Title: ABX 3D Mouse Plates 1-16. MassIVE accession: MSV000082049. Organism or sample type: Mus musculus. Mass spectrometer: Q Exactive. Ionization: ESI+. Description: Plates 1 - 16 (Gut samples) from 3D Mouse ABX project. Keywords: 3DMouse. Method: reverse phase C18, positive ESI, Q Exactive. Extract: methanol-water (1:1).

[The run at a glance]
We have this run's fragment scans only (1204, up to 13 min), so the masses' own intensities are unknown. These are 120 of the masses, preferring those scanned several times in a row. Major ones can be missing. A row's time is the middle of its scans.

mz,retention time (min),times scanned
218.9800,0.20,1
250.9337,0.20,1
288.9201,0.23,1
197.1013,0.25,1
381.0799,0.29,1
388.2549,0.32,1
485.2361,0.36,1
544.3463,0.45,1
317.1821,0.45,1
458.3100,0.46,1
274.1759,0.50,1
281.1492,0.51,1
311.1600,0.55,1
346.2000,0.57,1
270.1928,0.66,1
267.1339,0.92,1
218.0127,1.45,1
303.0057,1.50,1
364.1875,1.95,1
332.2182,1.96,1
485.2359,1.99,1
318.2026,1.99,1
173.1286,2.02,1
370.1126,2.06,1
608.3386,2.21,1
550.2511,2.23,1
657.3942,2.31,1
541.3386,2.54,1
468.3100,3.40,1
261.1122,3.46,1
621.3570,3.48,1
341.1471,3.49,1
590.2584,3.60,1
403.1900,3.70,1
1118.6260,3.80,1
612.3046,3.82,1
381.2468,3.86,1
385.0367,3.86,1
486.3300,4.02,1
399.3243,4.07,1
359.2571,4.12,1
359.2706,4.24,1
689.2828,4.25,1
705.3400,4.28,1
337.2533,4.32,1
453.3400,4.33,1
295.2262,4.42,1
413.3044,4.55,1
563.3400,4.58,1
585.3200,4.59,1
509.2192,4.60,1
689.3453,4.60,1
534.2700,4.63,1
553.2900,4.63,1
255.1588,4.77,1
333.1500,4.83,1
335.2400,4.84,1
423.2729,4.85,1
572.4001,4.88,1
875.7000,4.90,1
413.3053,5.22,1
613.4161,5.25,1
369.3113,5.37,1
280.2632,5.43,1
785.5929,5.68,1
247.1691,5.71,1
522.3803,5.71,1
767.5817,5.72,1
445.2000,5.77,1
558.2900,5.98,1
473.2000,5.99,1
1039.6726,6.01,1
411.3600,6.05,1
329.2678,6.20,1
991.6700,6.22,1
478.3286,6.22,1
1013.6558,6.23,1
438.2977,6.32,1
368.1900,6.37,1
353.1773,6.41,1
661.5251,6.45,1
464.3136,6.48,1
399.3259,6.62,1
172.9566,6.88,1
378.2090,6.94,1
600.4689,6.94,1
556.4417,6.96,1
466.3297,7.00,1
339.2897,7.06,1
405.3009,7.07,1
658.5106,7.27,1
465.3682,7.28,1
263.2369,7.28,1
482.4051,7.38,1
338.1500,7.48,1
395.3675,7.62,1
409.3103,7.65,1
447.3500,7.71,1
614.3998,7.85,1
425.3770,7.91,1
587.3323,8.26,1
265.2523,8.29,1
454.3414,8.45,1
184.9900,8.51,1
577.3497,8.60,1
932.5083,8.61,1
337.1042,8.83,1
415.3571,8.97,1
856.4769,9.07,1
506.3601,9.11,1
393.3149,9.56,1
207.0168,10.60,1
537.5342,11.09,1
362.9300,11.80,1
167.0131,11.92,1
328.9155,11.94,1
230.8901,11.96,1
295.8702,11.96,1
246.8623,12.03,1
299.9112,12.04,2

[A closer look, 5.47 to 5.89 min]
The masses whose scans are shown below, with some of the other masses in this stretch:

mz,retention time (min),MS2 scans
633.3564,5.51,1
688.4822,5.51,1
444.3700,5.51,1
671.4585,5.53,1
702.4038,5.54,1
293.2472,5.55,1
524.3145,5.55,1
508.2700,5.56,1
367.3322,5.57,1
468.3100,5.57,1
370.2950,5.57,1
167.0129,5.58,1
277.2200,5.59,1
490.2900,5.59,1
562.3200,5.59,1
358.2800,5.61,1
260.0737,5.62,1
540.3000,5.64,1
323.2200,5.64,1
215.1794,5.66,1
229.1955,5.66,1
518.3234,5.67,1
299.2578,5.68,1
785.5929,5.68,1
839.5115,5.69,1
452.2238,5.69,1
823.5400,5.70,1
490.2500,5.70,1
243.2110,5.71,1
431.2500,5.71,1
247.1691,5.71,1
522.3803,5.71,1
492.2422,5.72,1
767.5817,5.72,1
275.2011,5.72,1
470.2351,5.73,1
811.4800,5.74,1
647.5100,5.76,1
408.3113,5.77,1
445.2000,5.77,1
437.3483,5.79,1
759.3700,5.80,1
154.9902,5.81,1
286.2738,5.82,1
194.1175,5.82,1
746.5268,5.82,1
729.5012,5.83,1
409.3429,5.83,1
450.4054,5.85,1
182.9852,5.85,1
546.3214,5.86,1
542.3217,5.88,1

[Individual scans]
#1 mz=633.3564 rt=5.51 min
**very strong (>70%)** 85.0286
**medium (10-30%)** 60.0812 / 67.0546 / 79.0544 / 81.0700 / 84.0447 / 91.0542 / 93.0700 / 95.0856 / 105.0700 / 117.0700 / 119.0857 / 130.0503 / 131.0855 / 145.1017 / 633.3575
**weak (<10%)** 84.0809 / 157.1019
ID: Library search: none. Formula candidates: C34H53N2O7S+, score 0.29. By mass alone: 157.1019 C12H13+, 145.1017 C11H13+, 131.0855 C10H11+, 130.0503 C5H8NO3+, 119.0857 C9H11+, 117.0700 C9H9+, 105.0700 C8H9+, 95.0856 C7H11+, 93.0700 C7H9+, 91.0542 C7H7+, 85.0286 C4H5O2+, 84.0809 C5H10N+, 84.0447 C4H6NO+, 81.0700 C6H9+, 79.0544 C6H7+, 67.0546 C5H7+, 60.0812 C3H10N+. Often a marker: 91.0542 (benzyl or tropylium), 85.0286 (the acylcarnitine marker); isomers are possible.

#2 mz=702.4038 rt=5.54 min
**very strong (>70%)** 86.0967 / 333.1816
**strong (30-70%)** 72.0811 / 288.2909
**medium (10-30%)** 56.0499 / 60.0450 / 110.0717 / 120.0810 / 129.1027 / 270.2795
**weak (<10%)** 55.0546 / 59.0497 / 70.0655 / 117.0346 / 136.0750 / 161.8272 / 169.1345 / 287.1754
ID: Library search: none. Formula candidates: C40H53FN5O5+, score 0.10. By mass alone: 169.1345 C9H17N2O+, 129.1027 C6H13N2O+, 120.0810 C8H10N+, 86.0967 C5H12N+, 72.0811 C4H10N+, 70.0655 C4H8N+, 60.0450 C2H6NO+, 59.0497 C3H7O+, 56.0499 C3H6N+, 55.0546 C4H7+. Often a marker: 86.0967 (leucine or isoleucine immonium); isomers are possible.

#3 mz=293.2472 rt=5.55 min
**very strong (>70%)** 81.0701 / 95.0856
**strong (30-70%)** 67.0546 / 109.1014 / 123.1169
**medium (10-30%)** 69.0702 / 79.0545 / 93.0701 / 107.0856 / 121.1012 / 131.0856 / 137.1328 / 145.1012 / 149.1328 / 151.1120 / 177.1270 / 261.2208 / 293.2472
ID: Tentatively the lipid FA 18:3 methyl ester (C19H32O2, [M+H]+). (p = 0.59).
Peak assignments: 67.0546 C5H7+; 69.0702 C5H9+; 79.0545 C6H7+; 81.0701 C6H9+; 93.0701 C7H9+; 95.0856 C7H11+; 107.0856 C8H11+; 109.1014 C8H13+; 121.1012 C9H13+; 123.1169 C9H15+; 131.0856 C10H11+; 137.1328 C10H17+; 145.1012 C11H13+; 149.1328 C11H17+; 151.1120 C10H15O+; 177.1270 C12H17O+; 261.2208 C18H29O+ loss of CH4O; 293.2472 C19H33O2+ precursor

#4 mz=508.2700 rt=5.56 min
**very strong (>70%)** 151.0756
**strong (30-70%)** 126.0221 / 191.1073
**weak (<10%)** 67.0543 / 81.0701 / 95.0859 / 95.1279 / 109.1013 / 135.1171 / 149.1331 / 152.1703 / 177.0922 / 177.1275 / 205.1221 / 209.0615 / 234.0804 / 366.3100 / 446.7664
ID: Best ion formula, uncertain: C27H42NO6S+. A better scan would help confirm this. (p = 0.77).
Chance of each structure for C27H41NO6S [M+H]+: CC(=CCCC1(C)CCc2cc(O)c(C)c(C)c2O1)CCC=C(C)CCC(=O)NCCS(=O)(=O)O (in silico): 0.15; none of these: 0.85
Peak assignments: 67.0543 C5H7+; 81.0701 C6H9+; 95.0859 C7H11+; 109.1013 C8H13+; 126.0221 C2H8NO3S+; 135.1171 C10H15+; 149.1331 C11H17+; 151.0756 C9H11O2+; 177.0922 C11H13O2+; 177.1275 C12H17O+; 191.1073 C12H15O2+; 205.1221 C13H17O2+; 234.0804 C9H16NO4S+

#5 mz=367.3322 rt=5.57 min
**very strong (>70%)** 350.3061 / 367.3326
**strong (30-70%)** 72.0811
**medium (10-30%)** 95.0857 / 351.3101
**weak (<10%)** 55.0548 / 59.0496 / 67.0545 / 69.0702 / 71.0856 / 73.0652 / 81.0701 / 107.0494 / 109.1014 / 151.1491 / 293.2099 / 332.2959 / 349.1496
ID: Tentatively the lipid FA 18:2;O amide of putrescine (C22H42N2O2, [M+H]+). (p = 0.70).
Peak assignments: 67.0545 C5H7+; 69.0702 C5H9+; 72.0811 C4H10N+; 81.0701 C6H9+; 95.0857 C7H11+; 109.1014 C8H13+; 332.2959 C22H38NO+ loss of H2O + NH3; 350.3061 C22H40NO2+ loss of NH3; 367.3326 C22H43N2O2+ precursor

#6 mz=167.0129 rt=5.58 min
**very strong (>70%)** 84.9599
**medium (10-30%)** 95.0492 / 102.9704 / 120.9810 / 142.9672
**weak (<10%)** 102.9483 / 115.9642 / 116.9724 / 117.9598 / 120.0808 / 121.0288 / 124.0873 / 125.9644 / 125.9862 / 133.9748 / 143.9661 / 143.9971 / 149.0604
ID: Reads as inorganic or metal-containing ion. (p = 0.80)

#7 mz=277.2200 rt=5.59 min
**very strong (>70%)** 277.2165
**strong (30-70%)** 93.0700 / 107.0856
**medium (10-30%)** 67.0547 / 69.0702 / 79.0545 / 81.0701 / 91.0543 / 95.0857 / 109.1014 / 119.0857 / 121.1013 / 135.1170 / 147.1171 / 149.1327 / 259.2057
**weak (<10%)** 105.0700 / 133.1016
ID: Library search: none. Formula candidates: C15H33O2S+, score 0.12. By mass alone: 69.0702 C5H9+, 67.0547 C5H7+.

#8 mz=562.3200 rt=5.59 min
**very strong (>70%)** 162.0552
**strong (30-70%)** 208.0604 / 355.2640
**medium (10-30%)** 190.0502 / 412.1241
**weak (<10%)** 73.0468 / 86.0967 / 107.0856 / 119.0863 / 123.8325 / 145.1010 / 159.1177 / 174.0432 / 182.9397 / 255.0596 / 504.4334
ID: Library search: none. No formula scored well. By mass alone: 159.1177 C12H15+, 145.1010 C11H13+, 119.0863 C9H11+, 107.0856 C8H11+, 86.0967 C5H12N+.

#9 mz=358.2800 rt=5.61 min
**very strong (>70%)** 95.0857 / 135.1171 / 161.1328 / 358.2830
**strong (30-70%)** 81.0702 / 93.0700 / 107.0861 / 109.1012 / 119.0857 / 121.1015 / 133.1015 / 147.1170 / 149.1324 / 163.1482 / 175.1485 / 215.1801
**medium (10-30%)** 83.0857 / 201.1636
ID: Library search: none. No formula scored well. By mass alone: 149.1324 C11H17+, 147.1170 C11H15+, 135.1171 C10H15+, 133.1015 C10H13+, 121.1015 C9H13+, 119.0857 C9H11+, 109.1012 C8H13+, 107.0861 C8H11+, 95.0857 C7H11+, 93.0700 C7H9+, 83.0857 C6H11+, 81.0702 C6H9+.

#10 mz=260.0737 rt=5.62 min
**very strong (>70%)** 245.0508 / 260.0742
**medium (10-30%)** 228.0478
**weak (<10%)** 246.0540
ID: Best ion formula, uncertain: C14H14NO2S+. (p = 0.53).
Peak assignments: 228.0478 C13H10NOS+ loss of CH4O; 245.0508 C13H11NO2S+•; 260.0742 C14H14NO2S+ precursor

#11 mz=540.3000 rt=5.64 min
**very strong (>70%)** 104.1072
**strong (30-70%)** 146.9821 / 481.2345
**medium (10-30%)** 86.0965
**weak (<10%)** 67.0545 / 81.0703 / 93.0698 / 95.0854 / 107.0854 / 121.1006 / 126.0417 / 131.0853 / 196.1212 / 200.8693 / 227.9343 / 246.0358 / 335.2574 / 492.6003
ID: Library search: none. No formula scored well. By mass alone: 104.1072 C5H14NO+, 95.0854 C7H11+, 86.0965 C5H12N+, 81.0703 C6H9+, 67.0545 C5H7+. Often a marker: 104.1072 (choline), 86.0965 (leucine or isoleucine immonium); isomers are possible.

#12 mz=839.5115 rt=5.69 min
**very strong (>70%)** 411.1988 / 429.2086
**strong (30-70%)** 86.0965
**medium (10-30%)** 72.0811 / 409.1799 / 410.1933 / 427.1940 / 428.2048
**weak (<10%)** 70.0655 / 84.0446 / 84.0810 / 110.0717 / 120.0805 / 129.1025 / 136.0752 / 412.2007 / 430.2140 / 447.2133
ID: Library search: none. No formula scored well. By mass alone: 120.0805 C8H10N+, 86.0965 C5H12N+, 84.0810 C5H10N+, 72.0811 C4H10N+, 70.0655 C4H8N+. Often a marker: 86.0965 (leucine or isoleucine immonium); isomers are possible.

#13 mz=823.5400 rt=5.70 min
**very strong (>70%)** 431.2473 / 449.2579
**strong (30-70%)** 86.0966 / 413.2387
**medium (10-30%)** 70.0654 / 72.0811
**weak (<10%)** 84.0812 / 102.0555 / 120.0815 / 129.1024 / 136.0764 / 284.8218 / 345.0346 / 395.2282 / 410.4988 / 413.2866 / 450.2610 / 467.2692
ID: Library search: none. No formula scored well. By mass alone: 136.0764 C8H10NO+, 129.1024 C6H13N2O+, 120.0815 C8H10N+, 86.0966 C5H12N+, 84.0812 C5H10N+, 72.0811 C4H10N+, 70.0654 C4H8N+. Often a marker: 86.0966 (leucine or isoleucine immonium), 70.0654 (proline immonium); isomers are possible.

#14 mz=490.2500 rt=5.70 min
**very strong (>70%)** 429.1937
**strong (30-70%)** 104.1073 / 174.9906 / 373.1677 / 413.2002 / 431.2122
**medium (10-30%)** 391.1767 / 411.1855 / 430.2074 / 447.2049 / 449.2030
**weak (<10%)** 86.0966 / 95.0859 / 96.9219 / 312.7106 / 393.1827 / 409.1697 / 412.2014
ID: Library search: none. No formula scored well. By mass alone: 104.1073 C5H14NO+, 86.0966 C5H12N+. Often a marker: 104.1073 (choline); isomers are possible.

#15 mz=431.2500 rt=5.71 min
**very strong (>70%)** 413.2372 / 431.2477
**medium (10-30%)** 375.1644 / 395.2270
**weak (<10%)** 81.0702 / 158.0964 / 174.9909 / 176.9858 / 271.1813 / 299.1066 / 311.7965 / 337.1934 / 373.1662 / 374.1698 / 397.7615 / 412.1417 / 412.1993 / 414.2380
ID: Best ion formula, uncertain: C28H32FN2O+. A better scan would help confirm this. (p = 0.86).
Peak assignments: 271.1813 C17H23N2O+; 413.2372 C28H30FN2+ loss of H2O; 431.2477 C28H32FN2O+ precursor

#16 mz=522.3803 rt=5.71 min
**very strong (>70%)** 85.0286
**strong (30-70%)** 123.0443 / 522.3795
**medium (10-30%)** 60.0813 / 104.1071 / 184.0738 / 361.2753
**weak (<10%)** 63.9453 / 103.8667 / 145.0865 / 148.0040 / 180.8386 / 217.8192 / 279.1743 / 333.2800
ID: Likely formula C30H51NO6 ([M+H]+, ion C30H52NO6+). (p = 0.85). Class: Fatty Acyls. A better scan would help confirm this.
Chance of each structure for C30H51NO6 [M+H]+: C[N+](C)(C)CC(CC(=O)[O-])OC(=O)CCCCCCCCCCCCCCCCc1cc(O)cc(O)c1 (in silico): 0.15; none of these: 0.85
Peak assignments: 60.0813 C3H10N+; 85.0286 C4H5O2+; 104.1071 C5H14NO+; 123.0443 C7H7O2+; 333.2800 C22H37O2+; 361.2753 C23H37O3+; 522.3795 C30H52NO6+ precursor

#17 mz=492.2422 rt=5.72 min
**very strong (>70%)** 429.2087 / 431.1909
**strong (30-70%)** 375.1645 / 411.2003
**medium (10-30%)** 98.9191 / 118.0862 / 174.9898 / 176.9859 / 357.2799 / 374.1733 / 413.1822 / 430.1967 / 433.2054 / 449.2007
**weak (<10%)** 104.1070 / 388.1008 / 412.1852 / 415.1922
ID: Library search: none. No formula scored well. By mass alone: 118.0862 C5H12NO2+, 104.1070 C5H14NO+.

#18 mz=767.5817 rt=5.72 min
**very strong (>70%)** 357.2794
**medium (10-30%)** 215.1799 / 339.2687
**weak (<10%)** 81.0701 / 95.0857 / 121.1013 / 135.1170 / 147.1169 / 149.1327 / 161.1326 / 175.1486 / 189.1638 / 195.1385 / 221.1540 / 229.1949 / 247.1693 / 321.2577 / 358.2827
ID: Tentatively CC(CCC(=O)OC1CCC2(C)C(CCC3C2CC(O)C2(C)C(C(C)CCC(=O)O)CCC32)C1)C1CCC2C3CCC4CC(O)CCC4(C)C3CC(O)C12C or a related isomer (C48H78O7, [M+H]+). (p = 0.51). Class: Steroids and steroid derivatives.
Peak assignments: 81.0701 C6H9+; 95.0857 C7H11+; 121.1013 C9H13+; 135.1170 C10H15+; 147.1169 C11H15+; 149.1327 C11H17+; 161.1326 C12H17+; 175.1486 C13H19+; 189.1638 C14H21+; 195.1385 C12H19O2+; 215.1799 C16H23+; 221.1540 C14H21O2+; 229.1949 C17H25+; 247.1693 C16H23O2+; 321.2577 C24H33+; 339.2687 C24H35O+; 357.2794 C24H37O2+

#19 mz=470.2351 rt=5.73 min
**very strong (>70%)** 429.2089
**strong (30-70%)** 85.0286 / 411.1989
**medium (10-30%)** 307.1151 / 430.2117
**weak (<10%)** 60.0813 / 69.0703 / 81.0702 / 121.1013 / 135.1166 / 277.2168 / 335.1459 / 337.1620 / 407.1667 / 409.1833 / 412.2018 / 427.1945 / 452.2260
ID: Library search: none. Formula candidates: C27H36NO4S+, score 0.53; C21H37NNaO9+, score 0.19; C18H36N3O11+, score 0.09. Assuming C27H36NO4S+: assigned product ions: 452.2260 C27H34NO3S+, 429.2089 C25H33O4S+, 427.1945 C25H31O4S+, 411.1989 C25H31O3S+, 409.1833 C25H29O3S+, 407.1667 C25H27O3S+, 337.1620 C22H25OS+, 335.1459 C22H23OS+, 307.1151 C20H19OS+, 277.2168 C18H29O2+, 135.1166 C10H15+, 121.1013 C9H13+, 85.0286 C4H5O2+, 69.0703 C5H9+, 60.0813 C3H10N+.

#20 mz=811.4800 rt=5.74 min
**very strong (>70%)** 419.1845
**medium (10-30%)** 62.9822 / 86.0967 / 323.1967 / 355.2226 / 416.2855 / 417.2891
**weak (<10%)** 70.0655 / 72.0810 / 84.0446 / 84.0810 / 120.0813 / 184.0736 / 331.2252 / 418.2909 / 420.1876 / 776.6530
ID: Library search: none. No formula scored well. By mass alone: 120.0813 C8H10N+, 86.0967 C5H12N+, 84.0810 C5H10N+, 72.0810 C4H10N+, 70.0655 C4H8N+.

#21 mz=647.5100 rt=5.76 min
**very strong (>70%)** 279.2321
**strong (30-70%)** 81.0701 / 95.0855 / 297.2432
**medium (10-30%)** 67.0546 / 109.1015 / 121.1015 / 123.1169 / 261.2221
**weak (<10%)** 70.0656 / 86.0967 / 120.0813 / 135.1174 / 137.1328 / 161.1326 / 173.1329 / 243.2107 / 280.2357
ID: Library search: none. Formula candidates: C37H67N4O5+, score 0.21. By mass alone: 173.1329 C13H17+, 161.1326 C12H17+, 137.1328 C10H17+, 135.1174 C10H15+, 123.1169 C9H15+, 121.1015 C9H13+, 120.0813 C8H10N+, 109.1015 C8H13+, 95.0855 C7H11+, 86.0967 C5H12N+, 81.0701 C6H9+, 70.0656 C4H8N+, 67.0546 C5H7+.

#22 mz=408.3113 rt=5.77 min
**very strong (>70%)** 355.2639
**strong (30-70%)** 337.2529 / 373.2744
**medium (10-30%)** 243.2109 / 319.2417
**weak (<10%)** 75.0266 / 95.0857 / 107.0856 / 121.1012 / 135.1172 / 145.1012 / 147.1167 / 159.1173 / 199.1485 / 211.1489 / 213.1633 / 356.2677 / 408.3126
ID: Tentatively 7alpha-hydroxy-3-oxo-5beta-cholan-24-oate, CC(CCC(=O)O)C1CCC2C3C(O)CC4CC(=O)CCC4(C)C3CCC12C or a related isomer (C24H38O4, [M+NH4]+). (p = 0.67). Class: Steroids and steroid derivatives.
Peak assignments: 95.0857 C7H11+; 107.0856 C8H11+; 121.1012 C9H13+; 135.1172 C10H15+; 145.1012 C11H13+; 147.1167 C11H15+; 159.1173 C12H15+; 199.1485 C15H19+; 211.1489 C16H19+; 213.1633 C16H21+; 243.2109 C18H27+; 319.2417 C24H31+; 337.2529 C24H33O+; 355.2639 C24H35O2+ loss of 2 H2O + NH3; 373.2744 C24H37O3+ loss of H2O + NH3; 408.3126 C24H42NO4+ precursor

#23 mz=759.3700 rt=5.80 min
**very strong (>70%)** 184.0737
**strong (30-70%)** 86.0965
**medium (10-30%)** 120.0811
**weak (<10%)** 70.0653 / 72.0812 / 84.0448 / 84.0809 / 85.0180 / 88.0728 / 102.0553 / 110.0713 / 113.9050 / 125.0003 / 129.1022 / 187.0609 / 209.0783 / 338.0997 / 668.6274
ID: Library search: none. No formula scored well. By mass alone: 129.1022 C6H13N2O+, 120.0811 C8H10N+, 110.0713 C5H8N3+, 86.0965 C5H12N+, 84.0809 C5H10N+, 84.0448 C4H6NO+, 72.0812 C4H10N+, 70.0653 C4H8N+. Often a marker: 120.0811 (phenylalanine immonium); isomers are possible.

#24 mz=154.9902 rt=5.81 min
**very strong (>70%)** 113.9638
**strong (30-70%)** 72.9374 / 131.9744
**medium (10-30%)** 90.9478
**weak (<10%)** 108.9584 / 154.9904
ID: Reads as inorganic or metal-containing ion. (p = 0.80)

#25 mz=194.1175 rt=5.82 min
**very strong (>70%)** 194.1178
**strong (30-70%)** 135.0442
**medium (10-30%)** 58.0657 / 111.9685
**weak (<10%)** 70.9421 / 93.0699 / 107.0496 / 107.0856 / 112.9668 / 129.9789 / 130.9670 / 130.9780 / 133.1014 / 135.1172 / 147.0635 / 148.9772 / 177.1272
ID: Likely formula C11H16NO2 ([M]+, ion C11H16NO2+). (p = 0.72).
Chance of each structure for C11H16NO2 [M]+: (4-carboxyphenyl)methyl-trimethylazanium, C[N+](C)(C)Cc1ccc(C(=O)O)cc1: 0.50; none of these: 0.50
Peak assignments: 58.0657 C3H8N+; 133.1014 C10H13+ loss of CH3NO2; 135.0442 C8H7O2+ loss of C3H9N; 135.1172 C10H15+ loss of CHNO2; 194.1178 C11H16NO2+ precursor

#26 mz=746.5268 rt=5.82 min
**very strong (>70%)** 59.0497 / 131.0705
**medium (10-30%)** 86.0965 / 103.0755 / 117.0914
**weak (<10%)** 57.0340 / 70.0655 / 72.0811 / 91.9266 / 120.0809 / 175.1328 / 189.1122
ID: Best ion formula, uncertain: C36H76NO14+. (p = 0.78).
Peak assignments: 57.0340 C3H5O+; 59.0497 C3H7O+; 103.0755 C5H11O2+; 117.0914 C6H13O2+; 131.0705 C6H11O3+; 175.1328 C9H19O3+

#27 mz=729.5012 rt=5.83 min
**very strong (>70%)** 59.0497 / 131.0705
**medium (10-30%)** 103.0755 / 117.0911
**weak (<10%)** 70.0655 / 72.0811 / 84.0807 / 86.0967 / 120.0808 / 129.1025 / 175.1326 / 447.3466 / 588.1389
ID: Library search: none. No formula scored well. By mass alone: 131.0705 C6H11O3+, 117.0911 C6H13O2+, 103.0755 C5H11O2+, 86.0967 C5H12N+, 72.0811 C4H10N+, 59.0497 C3H7O+.

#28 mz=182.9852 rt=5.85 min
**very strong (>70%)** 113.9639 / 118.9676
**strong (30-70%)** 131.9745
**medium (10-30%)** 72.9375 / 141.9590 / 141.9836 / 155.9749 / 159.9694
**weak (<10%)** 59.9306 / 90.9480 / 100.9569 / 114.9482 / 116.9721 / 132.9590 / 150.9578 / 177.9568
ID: Reads as inorganic or metal-containing ion. (p = 0.80)

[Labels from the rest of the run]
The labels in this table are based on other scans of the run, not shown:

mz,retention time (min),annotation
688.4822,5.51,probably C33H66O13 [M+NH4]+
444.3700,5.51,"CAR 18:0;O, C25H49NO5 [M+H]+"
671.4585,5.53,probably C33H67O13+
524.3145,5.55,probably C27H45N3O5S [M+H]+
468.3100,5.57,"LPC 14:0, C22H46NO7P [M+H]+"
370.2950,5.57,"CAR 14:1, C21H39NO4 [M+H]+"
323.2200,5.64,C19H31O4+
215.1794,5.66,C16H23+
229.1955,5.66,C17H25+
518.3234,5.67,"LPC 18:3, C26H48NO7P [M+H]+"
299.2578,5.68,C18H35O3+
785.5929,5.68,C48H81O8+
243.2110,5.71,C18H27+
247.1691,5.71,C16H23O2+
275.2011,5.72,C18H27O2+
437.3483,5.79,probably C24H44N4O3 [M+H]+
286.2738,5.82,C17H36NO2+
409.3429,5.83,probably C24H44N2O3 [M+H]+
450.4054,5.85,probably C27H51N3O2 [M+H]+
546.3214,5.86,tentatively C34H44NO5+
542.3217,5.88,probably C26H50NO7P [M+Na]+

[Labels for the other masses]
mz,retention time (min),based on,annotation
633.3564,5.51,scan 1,no label
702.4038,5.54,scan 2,no label
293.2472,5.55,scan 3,"tentatively FA 18:3 methyl ester, C19H32O2 [M+H]+"
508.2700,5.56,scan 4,tentatively C27H42NO6S+
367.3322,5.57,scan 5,"tentatively FA 18:2;O amide of putrescine, C22H42N2O2 [M+H]+"
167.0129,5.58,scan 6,probably an inorganic or metal-containing ion
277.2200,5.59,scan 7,no label
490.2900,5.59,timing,probably [M+Na]+ of the molecule that gives 468.3100 (LPC 14:0)
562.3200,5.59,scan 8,no label
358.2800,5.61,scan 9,no label
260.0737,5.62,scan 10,tentatively C14H14NO2S+
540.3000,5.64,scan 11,no label
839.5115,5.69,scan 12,no label
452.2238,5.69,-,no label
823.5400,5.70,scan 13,no label
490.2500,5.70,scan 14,no label
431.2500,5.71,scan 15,tentatively C28H32FN2O+
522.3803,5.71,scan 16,probably C30H51NO6 [M+H]+
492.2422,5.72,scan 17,no label
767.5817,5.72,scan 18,"tentatively CC(CCC(=O)OC1CCC2(C)C(CCC3C2CC(O)C2(C)C(C(C)CCC(=O)O)CCC32)C1)C1CCC2C3CCC4CC(O)CCC4(C)C3CC(O)C12C or an isomer, C48H78O7 [M+H]+"
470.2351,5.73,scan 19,no label
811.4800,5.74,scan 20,no label
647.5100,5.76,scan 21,no label
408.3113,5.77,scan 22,"tentatively 7alpha-hydroxy-3-oxo-5beta-cholan-24-oate or an isomer, C24H38O4 [M+NH4]+"
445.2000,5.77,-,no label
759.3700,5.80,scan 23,no label
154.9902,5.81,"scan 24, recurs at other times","probably an inorganic or metal-containing ion (perhaps background, or a peak's tail)"
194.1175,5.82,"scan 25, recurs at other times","probably C11H16NO2 [M]+ (perhaps background, or a peak's tail)"
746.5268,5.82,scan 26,tentatively C36H76NO14+
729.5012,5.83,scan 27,no label
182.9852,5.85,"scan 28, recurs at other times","probably an inorganic or metal-containing ion (perhaps background, or a peak's tail)"

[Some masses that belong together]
- At 5.57 min, 2 masses probably come from one molecule, LPC 14:0 (C22H46NO7P): 468.3100 [M+H]+ and 490.2900 [M+Na]+.